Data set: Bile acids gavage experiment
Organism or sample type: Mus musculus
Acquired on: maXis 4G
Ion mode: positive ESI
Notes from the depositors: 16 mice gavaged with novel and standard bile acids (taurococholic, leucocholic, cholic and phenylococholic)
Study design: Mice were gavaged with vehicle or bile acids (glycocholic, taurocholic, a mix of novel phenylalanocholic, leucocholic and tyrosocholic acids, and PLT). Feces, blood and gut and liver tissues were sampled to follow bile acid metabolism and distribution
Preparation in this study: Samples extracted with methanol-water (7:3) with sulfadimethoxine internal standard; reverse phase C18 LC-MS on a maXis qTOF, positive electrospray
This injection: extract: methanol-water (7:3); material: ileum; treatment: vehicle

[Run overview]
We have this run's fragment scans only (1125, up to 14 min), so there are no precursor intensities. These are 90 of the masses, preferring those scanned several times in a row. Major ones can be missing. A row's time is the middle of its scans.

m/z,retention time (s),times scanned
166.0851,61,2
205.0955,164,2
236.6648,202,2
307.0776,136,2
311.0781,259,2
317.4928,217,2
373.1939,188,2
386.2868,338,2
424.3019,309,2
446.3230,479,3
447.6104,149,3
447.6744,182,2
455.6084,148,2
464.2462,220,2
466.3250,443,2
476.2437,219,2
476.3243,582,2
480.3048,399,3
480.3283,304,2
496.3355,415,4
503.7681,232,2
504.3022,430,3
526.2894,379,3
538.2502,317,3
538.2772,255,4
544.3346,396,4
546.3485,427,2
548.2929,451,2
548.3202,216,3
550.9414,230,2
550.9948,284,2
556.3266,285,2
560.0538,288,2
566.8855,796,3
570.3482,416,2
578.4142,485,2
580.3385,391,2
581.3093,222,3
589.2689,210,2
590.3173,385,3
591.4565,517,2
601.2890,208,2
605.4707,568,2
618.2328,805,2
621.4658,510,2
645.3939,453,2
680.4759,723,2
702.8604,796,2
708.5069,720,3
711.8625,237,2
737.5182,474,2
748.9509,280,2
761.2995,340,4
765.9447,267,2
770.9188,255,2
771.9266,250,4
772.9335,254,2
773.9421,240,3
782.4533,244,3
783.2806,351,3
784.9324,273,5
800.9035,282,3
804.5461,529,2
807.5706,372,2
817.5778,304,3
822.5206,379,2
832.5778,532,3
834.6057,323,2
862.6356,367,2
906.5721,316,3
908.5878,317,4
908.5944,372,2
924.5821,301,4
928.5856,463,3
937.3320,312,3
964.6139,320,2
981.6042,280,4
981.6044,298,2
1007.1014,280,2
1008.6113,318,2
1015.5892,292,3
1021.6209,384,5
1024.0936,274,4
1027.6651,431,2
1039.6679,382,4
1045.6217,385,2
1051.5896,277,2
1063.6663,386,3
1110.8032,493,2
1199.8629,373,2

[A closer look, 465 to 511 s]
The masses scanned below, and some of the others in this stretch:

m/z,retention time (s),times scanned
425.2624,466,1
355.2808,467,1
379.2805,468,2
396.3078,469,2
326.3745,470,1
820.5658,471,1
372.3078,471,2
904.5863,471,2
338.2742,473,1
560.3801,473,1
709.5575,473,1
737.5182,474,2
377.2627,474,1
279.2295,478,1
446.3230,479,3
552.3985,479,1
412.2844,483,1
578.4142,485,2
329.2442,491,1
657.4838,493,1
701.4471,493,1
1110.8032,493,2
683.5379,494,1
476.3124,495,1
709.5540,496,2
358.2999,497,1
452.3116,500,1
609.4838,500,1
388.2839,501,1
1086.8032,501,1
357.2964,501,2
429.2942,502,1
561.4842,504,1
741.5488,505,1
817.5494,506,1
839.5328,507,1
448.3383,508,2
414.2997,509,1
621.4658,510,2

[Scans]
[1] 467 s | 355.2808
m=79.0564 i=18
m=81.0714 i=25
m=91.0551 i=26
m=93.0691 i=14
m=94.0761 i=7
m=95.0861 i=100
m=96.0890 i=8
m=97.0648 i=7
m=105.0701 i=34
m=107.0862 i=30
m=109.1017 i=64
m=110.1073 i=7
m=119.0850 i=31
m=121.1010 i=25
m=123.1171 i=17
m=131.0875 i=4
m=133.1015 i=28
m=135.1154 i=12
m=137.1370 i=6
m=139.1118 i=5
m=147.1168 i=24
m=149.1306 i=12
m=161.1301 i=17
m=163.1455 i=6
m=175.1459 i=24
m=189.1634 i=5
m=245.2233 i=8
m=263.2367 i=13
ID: Ion C21H39O4+, likely [M+H]+ of C21H38O4; structure open. (p = 0.99).
Fragment ions: m/z 91.0551 C7H7+ | m/z 93.0691 C7H9+ | m/z 95.0861 C7H11+ | m/z 97.0648 C6H9O+ | m/z 105.0701 C8H9+ | m/z 107.0862 C8H11+ | m/z 109.1017 C8H13+ | m/z 119.0850 C9H11+ | m/z 121.1010 C9H13+ | m/z 123.1171 C9H15+ | m/z 133.1015 C10H13+ | m/z 139.1118 C9H15O+ | m/z 147.1168 C11H15+ | m/z 189.1634 C14H21+ | m/z 263.2367 C18H31O+ (loss of C3H8O3)

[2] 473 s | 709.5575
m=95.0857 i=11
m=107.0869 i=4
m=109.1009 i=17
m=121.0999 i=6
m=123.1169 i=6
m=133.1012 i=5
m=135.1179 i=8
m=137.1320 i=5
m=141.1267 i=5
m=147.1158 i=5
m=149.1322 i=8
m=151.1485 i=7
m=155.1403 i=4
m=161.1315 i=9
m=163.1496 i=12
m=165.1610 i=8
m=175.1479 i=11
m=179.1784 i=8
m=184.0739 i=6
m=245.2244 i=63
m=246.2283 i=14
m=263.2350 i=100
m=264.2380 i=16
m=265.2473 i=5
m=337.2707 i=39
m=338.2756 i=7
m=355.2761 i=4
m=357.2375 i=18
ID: Best ion formula, uncertain: C42H77O8+. This scan alone may not settle the call.

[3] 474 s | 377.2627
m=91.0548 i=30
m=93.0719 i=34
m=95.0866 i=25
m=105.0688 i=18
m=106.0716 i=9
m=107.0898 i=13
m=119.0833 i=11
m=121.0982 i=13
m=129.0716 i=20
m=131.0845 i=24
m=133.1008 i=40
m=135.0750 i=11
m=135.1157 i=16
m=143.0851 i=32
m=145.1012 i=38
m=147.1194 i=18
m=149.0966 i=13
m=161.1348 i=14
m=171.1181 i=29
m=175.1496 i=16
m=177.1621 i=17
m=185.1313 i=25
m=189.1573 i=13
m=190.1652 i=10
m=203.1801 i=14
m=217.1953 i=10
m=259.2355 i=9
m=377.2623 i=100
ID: Fragments with one fitting formula: 145.1012 C11H13+, 143.0851 C11H11+, 133.1008 C10H13+, 91.0548 C7H7+.

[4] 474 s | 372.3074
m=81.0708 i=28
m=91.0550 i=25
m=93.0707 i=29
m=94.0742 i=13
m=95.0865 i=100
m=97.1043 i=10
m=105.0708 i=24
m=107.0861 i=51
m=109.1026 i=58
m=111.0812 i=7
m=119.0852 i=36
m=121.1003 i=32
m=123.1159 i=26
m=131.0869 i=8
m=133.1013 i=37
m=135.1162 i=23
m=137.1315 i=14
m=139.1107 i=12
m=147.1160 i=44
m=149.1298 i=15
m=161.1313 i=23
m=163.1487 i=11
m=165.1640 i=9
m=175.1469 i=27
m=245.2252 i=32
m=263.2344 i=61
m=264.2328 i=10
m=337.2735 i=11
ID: Elutes with scan 1, and the two masses fit one molecule, C21H38O4, as [M+H]+ there and [M+NH4]+ here. So this ion is probably C21H42NO4+.
Fragment ions: m/z 91.0550 C7H7+ | m/z 93.0707 C7H9+ | m/z 107.0861 C8H11+ | m/z 111.0812 C7H11O+ | m/z 119.0852 C9H11+ | m/z 121.1003 C9H13+ | m/z 123.1159 C9H15+ | m/z 133.1013 C10H13+ | m/z 135.1162 C10H15+ | m/z 137.1315 C10H17+ | m/z 139.1107 C9H15O+ | m/z 147.1160 C11H15+ | m/z 161.1313 C12H17+ | m/z 163.1487 C12H19+ | m/z 165.1640 C12H21+ | m/z 175.1469 C13H19+ | m/z 245.2252 C18H29+ | m/z 337.2735 C21H37O3+ (loss of H2O + NH3)

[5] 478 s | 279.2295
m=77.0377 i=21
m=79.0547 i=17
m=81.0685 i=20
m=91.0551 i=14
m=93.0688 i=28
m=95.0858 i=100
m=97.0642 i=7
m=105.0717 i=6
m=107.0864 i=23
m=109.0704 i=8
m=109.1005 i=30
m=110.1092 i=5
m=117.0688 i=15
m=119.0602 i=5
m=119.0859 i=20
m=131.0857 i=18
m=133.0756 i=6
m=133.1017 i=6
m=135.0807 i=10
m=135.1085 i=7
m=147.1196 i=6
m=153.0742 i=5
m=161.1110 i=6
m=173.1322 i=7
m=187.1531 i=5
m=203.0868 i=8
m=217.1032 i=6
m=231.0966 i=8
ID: Ion formula C18H31O2+; adduct and structure open. This scan alone may not settle the call. (p = 0.98).
Fragment ions: m/z 77.0377 C6H5+ | m/z 79.0547 C6H7+ | m/z 93.0688 C7H9+ | m/z 95.0858 C7H11+ | m/z 97.0642 C6H9O+ | m/z 109.1005 C8H13+ | m/z 117.0688 C9H9+ | m/z 119.0859 C9H11+ | m/z 131.0857 C10H11+ | m/z 133.1017 C10H13+ | m/z 135.0807 C9H11O+

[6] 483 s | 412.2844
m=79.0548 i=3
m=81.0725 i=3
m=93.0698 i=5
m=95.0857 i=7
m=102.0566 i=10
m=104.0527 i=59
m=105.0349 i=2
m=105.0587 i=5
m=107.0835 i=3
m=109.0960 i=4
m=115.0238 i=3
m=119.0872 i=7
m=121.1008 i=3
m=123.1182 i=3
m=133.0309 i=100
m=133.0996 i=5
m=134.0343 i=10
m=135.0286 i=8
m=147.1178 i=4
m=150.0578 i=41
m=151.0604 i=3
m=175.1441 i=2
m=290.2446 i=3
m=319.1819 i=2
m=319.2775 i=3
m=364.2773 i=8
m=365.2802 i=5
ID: Tentatively the lipid FA 18:2 amide of methionine (C23H41NO3S, [M+H]+). (p = 0.58).
Fragment ions: m/z 93.0698 C7H9+ | m/z 95.0857 C7H11+ | m/z 104.0527 C4H10NS+ | m/z 133.0309 C5H9O2S+ | m/z 150.0578 C5H12NO2S+

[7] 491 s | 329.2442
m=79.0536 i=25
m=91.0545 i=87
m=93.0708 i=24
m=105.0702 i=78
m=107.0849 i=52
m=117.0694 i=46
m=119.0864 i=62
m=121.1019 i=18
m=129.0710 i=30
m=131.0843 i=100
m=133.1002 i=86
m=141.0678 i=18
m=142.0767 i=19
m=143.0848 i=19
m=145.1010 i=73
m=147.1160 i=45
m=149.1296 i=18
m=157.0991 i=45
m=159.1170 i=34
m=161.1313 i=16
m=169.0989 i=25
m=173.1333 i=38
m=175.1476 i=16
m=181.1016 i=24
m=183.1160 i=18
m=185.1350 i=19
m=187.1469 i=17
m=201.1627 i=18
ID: Ion formula C22H33O2+; adduct and structure open. (p = 1.00).
Fragment ions: m/z 79.0536 C6H7+ | m/z 91.0545 C7H7+ | m/z 105.0702 C8H9+ | m/z 107.0849 C8H11+ | m/z 117.0694 C9H9+ | m/z 121.1019 C9H13+ | m/z 133.1002 C10H13+ | m/z 142.0767 C11H10+• | m/z 143.0848 C11H11+ | m/z 145.1010 C11H13+ | m/z 147.1160 C11H15+ | m/z 159.1170 C12H15+ | m/z 161.1313 C12H17+ | m/z 175.1476 C13H19+ | m/z 183.1160 C14H15+ | m/z 187.1469 C14H19+ | m/z 201.1627 C15H21+

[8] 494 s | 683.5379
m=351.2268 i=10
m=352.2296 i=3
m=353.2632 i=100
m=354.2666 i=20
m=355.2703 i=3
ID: Ion formula C38H76NaO8+; adduct and structure open. This scan alone may not settle the call.

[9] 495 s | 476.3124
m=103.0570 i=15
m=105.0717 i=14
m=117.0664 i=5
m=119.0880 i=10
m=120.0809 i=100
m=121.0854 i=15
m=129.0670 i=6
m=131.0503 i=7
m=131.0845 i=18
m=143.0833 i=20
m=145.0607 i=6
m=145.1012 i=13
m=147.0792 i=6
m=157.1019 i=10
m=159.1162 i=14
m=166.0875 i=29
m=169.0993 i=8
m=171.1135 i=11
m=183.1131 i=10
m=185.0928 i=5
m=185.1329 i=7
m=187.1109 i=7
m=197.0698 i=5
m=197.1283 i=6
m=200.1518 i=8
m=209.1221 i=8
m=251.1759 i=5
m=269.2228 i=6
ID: Probably FA 22:6 amide of phenylalanine, C31H41NO3, as [M+H]+. This scan alone may not settle the call. (p = 0.71).
Fragment ions: m/z 120.0809 C8H10N+ | m/z 131.0845 C10H11+ | m/z 145.1012 C11H13+ | m/z 157.1019 C12H13+ | m/z 159.1162 C12H15+ | m/z 185.1329 C14H17+ | m/z 187.1109 C13H15O+

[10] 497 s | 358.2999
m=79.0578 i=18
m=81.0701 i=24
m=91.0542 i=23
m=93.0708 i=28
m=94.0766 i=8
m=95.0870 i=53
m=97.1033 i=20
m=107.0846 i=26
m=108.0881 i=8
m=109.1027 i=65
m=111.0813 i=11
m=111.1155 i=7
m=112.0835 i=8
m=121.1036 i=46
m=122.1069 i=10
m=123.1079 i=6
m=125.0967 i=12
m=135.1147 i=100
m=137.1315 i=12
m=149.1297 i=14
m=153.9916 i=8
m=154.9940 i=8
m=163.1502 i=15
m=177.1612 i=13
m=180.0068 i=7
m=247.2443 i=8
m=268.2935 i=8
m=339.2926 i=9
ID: Ion formula C21H41O4+; adduct and structure open. The selected precursor is its M+1 isotope peak.

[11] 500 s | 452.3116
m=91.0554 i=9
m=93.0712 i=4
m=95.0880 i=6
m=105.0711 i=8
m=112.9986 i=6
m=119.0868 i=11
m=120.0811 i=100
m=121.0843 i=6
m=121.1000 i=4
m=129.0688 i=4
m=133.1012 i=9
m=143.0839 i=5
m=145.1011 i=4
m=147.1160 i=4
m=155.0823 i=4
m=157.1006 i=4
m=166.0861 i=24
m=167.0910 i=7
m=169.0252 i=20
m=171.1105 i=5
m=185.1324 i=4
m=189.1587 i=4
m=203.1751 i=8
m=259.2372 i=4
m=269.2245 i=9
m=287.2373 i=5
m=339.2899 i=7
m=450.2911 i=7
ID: Ion C29H42NO3+, likely [M+H]+ of C29H41NO3; structure open. This scan alone may not settle the call. (p = 0.93).
Fragment ions: m/z 120.0811 C8H10N+ | m/z 133.1012 C10H13+ | m/z 147.1160 C11H15+ | m/z 166.0861 C9H12NO2+ | m/z 185.1324 C14H17+ | m/z 287.2373 C20H31O+

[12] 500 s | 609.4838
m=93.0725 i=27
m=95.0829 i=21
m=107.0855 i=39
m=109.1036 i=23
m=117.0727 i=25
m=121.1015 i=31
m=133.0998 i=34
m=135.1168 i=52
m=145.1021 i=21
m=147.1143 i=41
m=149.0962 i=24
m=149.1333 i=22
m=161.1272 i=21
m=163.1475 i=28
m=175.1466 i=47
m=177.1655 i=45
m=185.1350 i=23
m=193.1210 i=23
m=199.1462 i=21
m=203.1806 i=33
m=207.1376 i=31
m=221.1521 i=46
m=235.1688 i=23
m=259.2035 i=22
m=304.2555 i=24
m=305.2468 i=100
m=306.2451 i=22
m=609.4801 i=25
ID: Best ion formula, uncertain: C40H65O4+. This scan alone may not settle the call.

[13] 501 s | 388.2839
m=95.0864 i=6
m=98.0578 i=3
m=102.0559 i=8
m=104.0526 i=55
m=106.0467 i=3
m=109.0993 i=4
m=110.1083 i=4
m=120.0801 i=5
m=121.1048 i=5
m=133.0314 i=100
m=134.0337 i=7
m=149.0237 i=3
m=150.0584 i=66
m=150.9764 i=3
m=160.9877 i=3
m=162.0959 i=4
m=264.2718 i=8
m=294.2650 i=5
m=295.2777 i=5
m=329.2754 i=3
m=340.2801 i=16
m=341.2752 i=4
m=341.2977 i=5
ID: [M+H]+ of C21H41NO3S; probably Met-C16:0, CCCCCCCCCCCCCCCC(=O)NC(CCSC)C(=O)O or a near isomer. (p = 0.81).
Fragment ions: m/z 104.0526 C4H10NS+ | m/z 120.0801 C8H10N+ | m/z 133.0314 C5H9O2S+ | m/z 150.0584 C5H12NO2S+

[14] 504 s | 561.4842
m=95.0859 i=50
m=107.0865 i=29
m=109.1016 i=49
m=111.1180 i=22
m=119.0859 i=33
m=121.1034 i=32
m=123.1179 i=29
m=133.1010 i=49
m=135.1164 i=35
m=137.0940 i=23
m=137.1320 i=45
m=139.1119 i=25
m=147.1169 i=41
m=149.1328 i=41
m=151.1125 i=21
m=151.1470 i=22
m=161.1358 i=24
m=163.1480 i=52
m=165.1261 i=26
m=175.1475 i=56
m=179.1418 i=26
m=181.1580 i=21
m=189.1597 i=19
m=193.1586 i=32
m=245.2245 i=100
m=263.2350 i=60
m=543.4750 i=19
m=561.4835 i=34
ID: Ion formula C36H65O4+; adduct and structure open. (p = 1.00).
Fragment ions: m/z 95.0859 C7H11+ | m/z 109.1016 C8H13+ | m/z 119.0859 C9H11+ | m/z 133.1010 C10H13+ | m/z 135.1164 C10H15+ | m/z 137.1320 C10H17+ | m/z 139.1119 C9H15O+ | m/z 147.1169 C11H15+ | m/z 149.1328 C11H17+ | m/z 151.1470 C11H19+ | m/z 163.1480 C12H19+ | m/z 175.1475 C13H19+ | m/z 181.1580 C12H21O+ | m/z 193.1586 C13H21O+ | m/z 543.4750 C36H63O3+ (loss of H2O) | m/z 561.4835 C36H65O4+ (precursor)

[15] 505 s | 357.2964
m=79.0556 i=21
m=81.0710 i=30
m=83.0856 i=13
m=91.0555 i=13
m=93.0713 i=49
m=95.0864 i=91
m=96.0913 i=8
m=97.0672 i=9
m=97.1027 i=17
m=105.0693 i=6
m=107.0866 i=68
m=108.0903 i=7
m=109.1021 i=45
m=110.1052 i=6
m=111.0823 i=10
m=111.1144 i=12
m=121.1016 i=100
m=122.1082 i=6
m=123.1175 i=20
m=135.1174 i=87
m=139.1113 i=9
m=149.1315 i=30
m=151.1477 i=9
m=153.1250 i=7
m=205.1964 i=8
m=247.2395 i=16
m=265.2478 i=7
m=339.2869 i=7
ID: Ion C21H41O4+, likely [M+H]+ of C21H40O4; structure open. This scan alone may not settle the call. (p = 0.92).
Fragment ions: m/z 83.0856 C6H11+ | m/z 95.0864 C7H11+ | m/z 105.0693 C8H9+ | m/z 121.1016 C9H13+ | m/z 123.1175 C9H15+ | m/z 135.1174 C10H15+ | m/z 139.1113 C9H15O+ | m/z 149.1315 C11H17+ | m/z 151.1477 C11H19+

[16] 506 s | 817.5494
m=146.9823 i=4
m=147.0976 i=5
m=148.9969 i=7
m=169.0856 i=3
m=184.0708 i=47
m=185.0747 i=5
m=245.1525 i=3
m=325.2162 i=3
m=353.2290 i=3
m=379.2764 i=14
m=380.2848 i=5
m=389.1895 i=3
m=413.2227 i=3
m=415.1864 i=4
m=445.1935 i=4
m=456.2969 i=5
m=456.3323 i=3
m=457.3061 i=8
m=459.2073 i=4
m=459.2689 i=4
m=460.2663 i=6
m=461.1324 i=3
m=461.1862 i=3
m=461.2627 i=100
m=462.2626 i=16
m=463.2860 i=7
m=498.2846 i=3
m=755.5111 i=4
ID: Best ion formula, uncertain: C47H79NO8P+. The selected precursor is its M+1 isotope peak.

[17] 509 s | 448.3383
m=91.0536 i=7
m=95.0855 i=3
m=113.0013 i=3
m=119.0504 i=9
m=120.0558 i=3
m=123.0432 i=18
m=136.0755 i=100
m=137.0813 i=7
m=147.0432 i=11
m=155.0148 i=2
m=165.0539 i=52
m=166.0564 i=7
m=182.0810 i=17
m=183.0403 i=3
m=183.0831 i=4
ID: C27H45NO4, [M+H]+, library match (level 2). SMILES CCCCCCCCCCCCCCCCCC(=O)NC(Cc1ccc(O)cc1)C(=O)O Chain, branch and double-bond positions are not determined.
Fragment ions: m/z 91.0536 C7H7+ | m/z 95.0855 C7H11+ | m/z 123.0432 C7H7O2+ | m/z 136.0755 C8H10NO+ | m/z 147.0432 C9H7O2+ | m/z 165.0539 C9H9O3+ | m/z 182.0810 C9H12NO3+

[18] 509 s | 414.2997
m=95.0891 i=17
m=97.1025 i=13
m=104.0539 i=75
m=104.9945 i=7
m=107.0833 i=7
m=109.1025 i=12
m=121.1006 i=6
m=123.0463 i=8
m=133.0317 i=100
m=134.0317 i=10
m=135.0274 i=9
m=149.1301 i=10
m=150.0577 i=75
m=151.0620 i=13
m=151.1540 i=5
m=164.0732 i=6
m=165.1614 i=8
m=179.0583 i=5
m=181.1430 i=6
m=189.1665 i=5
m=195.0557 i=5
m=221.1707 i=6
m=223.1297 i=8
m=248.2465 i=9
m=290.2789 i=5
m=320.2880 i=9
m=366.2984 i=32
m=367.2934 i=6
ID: Ion C23H44NO3S+, likely [M+H]+ of C23H43NO3S; structure open. (p = 0.85). Class: Carboxylic acids and derivatives. This scan alone may not settle the call.
Fragment ions: m/z 121.1006 C9H13+ | m/z 123.0463 C4H11O2S+ | m/z 133.0317 C5H9O2S+ | m/z 150.0577 C5H12NO2S+ | m/z 164.0732 C6H14NO2S+ | m/z 189.1665 C11H25S+ | m/z 366.2984 C22H40NO3+ (loss of CH4S)

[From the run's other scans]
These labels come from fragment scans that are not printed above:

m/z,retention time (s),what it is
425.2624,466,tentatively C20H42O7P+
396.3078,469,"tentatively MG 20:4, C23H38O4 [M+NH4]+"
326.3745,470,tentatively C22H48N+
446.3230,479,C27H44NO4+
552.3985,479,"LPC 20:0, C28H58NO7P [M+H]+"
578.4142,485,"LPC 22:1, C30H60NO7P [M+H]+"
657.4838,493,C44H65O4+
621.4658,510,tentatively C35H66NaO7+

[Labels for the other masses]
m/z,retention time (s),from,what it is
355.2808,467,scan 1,probably C21H38O4 [M+H]+
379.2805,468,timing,probably [M+H]+ of the molecule that gives 396.3078 (tentatively MG 20:4)
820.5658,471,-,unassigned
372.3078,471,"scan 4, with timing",probably [M+NH4]+ of the molecule that gives 355.2808 (C21H38O4)
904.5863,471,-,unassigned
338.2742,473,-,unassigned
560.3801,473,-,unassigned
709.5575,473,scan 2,tentatively C42H77O8+
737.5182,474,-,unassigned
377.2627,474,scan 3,unassigned
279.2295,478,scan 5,probably C18H31O2+
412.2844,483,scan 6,"tentatively FA 18:2 amide of methionine, C23H41NO3S [M+H]+"
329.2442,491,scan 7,C22H33O2+
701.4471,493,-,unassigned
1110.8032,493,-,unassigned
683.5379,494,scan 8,probably C38H76NaO8+
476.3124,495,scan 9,"likely FA 22:6 amide of phenylalanine, C31H41NO3 [M+H]+"
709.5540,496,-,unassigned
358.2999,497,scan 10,perhaps an isotope peak of C21H41O4+
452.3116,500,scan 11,probably C29H41NO3 [M+H]+
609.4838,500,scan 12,tentatively C40H65O4+
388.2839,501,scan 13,"likely Met-C16:0 or an isomer, C21H41NO3S [M+H]+"
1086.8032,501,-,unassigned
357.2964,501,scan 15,probably C21H40O4 [M+H]+
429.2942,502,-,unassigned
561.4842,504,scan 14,C36H65O4+
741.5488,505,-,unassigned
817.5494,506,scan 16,perhaps an isotope peak of C47H79NO8P+
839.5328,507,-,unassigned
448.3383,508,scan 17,"putatively CCCCCCCCCCCCCCCCCC(=O)NC(Cc1ccc(O)cc1)C(=O)O or an isomer, C27H45NO4 [M+H]+"
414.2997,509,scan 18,probably C23H43NO3S [M+H]+

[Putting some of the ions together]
- At 467 s, 2 masses probably come from one molecule, C21H38O4: 355.2808 [M+H]+ and 372.3078 [M+NH4]+.
- At 469 s, 2 masses probably come from one molecule, tentatively MG 20:4 (C23H38O4): 396.3078 [M+NH4]+ and 379.2805 [M+H]+.